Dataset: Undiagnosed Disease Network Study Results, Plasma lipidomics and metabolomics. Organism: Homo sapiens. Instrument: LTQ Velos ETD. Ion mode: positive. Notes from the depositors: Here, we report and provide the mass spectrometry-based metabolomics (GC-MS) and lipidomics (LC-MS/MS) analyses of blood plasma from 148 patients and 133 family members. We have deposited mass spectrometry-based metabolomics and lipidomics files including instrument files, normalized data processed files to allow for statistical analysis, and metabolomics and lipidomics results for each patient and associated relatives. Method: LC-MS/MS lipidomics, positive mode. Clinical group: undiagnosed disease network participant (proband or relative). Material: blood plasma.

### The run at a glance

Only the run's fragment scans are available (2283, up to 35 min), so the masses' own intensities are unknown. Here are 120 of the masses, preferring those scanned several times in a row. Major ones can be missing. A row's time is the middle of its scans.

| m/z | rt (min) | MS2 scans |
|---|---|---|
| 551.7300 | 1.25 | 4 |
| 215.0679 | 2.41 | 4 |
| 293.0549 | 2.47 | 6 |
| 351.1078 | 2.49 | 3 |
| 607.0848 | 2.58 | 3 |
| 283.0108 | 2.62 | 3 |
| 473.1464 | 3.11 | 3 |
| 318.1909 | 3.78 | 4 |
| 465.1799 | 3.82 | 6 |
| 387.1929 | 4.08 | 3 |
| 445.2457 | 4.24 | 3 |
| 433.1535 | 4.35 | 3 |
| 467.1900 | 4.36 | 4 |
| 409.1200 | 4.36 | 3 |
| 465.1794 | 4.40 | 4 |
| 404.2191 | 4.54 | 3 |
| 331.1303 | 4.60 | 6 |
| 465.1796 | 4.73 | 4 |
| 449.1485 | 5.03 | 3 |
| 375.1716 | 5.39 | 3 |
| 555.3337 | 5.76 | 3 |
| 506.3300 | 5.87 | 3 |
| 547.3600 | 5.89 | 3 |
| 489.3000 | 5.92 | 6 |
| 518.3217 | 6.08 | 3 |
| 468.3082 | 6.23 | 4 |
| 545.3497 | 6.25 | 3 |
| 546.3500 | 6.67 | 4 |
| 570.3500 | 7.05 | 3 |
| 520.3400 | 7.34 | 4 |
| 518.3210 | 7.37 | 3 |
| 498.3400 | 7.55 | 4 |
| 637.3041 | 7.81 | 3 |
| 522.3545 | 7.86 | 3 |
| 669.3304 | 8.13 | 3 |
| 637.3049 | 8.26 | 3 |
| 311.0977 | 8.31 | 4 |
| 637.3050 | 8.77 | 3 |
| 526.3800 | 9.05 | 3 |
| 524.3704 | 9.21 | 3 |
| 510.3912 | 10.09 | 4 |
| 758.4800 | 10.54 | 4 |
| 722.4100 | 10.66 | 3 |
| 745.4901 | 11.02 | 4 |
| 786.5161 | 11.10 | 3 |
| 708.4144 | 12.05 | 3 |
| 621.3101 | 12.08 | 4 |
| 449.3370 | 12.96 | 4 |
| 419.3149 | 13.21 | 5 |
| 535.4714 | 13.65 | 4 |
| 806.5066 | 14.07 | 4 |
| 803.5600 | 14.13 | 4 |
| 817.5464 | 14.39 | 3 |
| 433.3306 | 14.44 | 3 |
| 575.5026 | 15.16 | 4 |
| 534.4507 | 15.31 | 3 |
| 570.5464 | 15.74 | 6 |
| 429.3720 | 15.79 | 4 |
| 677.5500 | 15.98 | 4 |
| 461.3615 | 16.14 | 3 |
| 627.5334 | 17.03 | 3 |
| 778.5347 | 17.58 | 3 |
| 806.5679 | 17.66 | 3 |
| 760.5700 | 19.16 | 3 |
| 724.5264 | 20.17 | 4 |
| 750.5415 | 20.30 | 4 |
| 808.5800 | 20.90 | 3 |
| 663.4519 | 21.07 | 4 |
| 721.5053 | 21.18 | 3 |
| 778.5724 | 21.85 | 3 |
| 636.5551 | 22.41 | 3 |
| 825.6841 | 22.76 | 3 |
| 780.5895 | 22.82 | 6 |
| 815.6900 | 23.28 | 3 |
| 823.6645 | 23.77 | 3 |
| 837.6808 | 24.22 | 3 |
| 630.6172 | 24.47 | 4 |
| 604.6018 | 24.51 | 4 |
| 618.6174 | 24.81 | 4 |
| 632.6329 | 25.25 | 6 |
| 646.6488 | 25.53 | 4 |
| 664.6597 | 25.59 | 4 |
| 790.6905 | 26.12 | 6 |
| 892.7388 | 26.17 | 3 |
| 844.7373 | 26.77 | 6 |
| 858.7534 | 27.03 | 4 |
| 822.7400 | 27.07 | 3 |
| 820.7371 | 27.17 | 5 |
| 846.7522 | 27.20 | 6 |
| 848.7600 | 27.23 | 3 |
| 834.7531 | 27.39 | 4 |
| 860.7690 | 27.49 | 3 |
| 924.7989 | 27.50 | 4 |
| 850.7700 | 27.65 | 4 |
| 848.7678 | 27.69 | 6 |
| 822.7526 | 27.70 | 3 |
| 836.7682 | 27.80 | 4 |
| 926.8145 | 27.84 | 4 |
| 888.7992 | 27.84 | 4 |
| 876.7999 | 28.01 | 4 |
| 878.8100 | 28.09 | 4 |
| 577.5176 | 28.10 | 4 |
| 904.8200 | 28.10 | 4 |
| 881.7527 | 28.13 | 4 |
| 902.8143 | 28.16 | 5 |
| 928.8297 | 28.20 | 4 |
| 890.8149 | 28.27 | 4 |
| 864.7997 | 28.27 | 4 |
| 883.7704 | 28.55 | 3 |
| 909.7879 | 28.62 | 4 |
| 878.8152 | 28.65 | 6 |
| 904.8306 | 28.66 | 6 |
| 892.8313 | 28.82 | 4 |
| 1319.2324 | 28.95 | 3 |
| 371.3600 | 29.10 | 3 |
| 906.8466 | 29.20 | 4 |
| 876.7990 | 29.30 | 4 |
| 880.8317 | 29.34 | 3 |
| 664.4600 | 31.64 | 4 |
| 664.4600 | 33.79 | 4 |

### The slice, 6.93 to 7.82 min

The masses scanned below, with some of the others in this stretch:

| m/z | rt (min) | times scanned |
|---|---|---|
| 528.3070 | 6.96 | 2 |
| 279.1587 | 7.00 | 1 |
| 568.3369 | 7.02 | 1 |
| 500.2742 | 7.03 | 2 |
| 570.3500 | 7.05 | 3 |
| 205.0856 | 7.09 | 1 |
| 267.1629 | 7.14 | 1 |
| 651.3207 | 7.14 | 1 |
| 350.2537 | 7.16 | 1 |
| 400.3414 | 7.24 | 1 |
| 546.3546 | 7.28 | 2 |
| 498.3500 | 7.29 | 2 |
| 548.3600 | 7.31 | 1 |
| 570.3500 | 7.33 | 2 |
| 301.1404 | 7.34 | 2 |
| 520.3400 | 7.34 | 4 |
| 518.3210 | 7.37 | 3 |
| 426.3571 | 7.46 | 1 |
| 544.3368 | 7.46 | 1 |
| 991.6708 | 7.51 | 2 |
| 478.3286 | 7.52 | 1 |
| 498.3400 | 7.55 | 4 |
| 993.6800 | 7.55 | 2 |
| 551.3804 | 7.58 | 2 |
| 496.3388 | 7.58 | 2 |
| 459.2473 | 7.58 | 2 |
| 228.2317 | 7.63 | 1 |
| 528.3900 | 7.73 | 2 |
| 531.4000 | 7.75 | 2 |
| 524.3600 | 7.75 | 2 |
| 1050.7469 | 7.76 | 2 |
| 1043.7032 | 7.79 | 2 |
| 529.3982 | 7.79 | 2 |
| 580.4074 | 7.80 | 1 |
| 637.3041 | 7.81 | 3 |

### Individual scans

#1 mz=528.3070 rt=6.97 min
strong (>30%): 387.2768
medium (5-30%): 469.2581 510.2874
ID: Likely the lipid LPE 22:5 (C27H46NO7P, [M+H]+). A better scan would help confirm this.
Fragment ions:
  387.2768 C24H37NO3+•

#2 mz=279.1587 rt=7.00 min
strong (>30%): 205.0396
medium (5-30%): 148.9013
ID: Tentative composition C16H23O4+. Some main peaks are unassigned, so the spectrum may be mixed.

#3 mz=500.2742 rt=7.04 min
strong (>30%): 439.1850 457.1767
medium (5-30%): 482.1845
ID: Composition C23H44NNaO7P+; not identified further. A better scan would help confirm this. Some main peaks are unassigned, so the spectrum may be mixed.

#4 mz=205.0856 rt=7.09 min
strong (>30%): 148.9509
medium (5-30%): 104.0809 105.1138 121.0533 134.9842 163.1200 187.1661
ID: Tentative composition C12H13O3+. A better scan would help confirm this. Some main peaks are unassigned, so the spectrum may be mixed.

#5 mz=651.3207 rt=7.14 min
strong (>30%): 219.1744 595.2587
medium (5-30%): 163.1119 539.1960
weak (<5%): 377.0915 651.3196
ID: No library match. Formula candidates: C30H51O15+ 0.86. The first would be C30H50O15 as [M+H]+. Assuming C30H51O15+: fragments: 595.2587 C26H43O15+, 539.1960 C22H35O15+, 377.0915 C11H21O14+, 219.1744 C15H23O+, 163.1119 C11H15O+. Precursor loses C4H8 to 595.2587.

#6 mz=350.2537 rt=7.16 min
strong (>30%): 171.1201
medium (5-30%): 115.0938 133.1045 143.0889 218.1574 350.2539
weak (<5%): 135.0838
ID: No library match. Formula candidates: C18H40NOS2+ 0.17.

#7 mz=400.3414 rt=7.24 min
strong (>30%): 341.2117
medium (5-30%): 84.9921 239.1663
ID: Tentative composition C23H46NO4+. Some main peaks are unassigned, so the spectrum may be mixed.

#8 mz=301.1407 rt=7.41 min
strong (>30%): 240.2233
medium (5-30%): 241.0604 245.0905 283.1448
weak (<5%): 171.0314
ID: Composition C16H22NaO4+; not identified further. This ion alone may not settle the call.

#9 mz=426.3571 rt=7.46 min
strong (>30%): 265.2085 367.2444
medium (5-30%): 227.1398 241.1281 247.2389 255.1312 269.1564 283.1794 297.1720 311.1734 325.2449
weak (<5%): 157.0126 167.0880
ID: Tentative composition C25H48NO4+. A better scan would help confirm this. Some main peaks are unassigned, so the spectrum may be mixed.

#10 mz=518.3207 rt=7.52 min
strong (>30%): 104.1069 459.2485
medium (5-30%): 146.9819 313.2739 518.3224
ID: Likely the lipid LPC 16:0 (C24H50NO7P, [M+Na]+).
Fragment ions:
  104.1069 C5H14NO+
  146.9819 C2H5NaO4P+
  313.2739 C19H37O3+
  459.2485 C21H41NaO7P+ (loss of C3H9N)
  518.3224 C24H50NNaO7P+ precursor

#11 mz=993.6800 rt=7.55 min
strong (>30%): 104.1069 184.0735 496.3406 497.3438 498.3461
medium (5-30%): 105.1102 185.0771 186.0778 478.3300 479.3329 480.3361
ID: Tentative composition C48H101N2O14P2+. The selected precursor is its M+2 isotope peak.

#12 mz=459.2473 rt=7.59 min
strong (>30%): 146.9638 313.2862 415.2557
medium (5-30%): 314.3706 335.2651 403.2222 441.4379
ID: Tentative composition C21H41NaO7P+. A better scan would help confirm this.

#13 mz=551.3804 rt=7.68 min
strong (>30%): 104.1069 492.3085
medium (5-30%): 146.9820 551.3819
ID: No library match. No formula scored well. Precursor loses C3H9N to 492.3085. Fragments with one fitting formula: 104.1069 C5H14NO+.

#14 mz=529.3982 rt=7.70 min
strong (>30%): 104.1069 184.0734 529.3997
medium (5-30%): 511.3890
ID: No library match. Formula candidates: C32H53N2O4+ 0.74; C25H58N2O7P+ 0.24. The first would be C32H52N2O4 as [M+H]+. Assuming C32H53N2O4+: peaks explained: 511.3890 C32H51N2O3+, 104.1069 C5H14NO+. Precursor loses H2O to 511.3890.

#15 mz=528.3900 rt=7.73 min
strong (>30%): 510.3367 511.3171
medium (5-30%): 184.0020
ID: Tentative composition C29H54NO7+. A better scan would help confirm this. Some main peaks are unassigned, so the spectrum may be mixed.

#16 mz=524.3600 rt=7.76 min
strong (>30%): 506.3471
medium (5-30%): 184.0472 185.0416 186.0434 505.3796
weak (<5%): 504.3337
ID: Tentative composition C26H53NO7P+. The selected precursor is its M+2 isotope peak.

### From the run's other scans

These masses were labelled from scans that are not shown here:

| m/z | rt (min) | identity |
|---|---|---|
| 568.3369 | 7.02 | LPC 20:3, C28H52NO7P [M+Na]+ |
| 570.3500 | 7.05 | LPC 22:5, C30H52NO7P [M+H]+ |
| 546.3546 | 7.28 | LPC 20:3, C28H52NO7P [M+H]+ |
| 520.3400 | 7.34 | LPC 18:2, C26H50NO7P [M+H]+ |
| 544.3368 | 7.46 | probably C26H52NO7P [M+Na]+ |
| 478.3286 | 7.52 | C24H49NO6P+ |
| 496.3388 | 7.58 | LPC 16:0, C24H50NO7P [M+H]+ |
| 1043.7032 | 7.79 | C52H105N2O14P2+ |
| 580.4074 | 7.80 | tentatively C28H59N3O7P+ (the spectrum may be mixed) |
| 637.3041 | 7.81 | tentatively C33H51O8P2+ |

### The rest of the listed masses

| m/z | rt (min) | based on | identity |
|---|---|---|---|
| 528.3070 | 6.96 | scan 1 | likely LPE 22:5, C27H46NO7P [M+H]+ |
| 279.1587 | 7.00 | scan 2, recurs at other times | tentatively C16H23O4+ (the spectrum may be mixed) (perhaps background, or a peak's tail) |
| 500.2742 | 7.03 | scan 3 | probably C23H44NNaO7P+ (the spectrum may be mixed) |
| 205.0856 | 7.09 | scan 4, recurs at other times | tentatively C12H13O3+ (the spectrum may be mixed) (perhaps background, or a peak's tail) |
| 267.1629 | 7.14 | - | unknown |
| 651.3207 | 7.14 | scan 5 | unknown |
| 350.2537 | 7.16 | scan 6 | unknown |
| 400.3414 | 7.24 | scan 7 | tentatively C23H46NO4+ (the spectrum may be mixed) |
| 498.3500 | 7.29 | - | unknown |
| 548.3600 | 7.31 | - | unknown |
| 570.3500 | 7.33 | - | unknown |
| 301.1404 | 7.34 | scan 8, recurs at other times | probably C16H22NaO4+ (perhaps background, or a peak's tail) |
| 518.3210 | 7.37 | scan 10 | likely LPC 16:0, C24H50NO7P [M+Na]+ |
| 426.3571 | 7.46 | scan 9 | tentatively C25H48NO4+ (the spectrum may be mixed) |
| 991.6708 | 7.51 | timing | probably [2M+H]+ of the molecule that gives 496.3388 (LPC 16:0) |
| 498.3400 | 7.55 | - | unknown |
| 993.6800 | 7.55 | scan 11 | perhaps an isotope peak of C48H101N2O14P2+ |
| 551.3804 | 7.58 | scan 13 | unknown |
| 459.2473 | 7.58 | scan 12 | tentatively C21H41NaO7P+ |
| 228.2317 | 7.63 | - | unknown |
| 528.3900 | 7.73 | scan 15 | tentatively C29H54NO7+ (the spectrum may be mixed) |
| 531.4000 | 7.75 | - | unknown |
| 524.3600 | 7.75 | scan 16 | perhaps an isotope peak of C26H53NO7P+ |
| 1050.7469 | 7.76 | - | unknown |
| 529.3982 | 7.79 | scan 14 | unknown |

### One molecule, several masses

- At 7.58 min, 2 masses probably come from one molecule, LPC 16:0 (C24H50NO7P): 496.3388 [M+H]+ and 991.6708 [2M+H]+.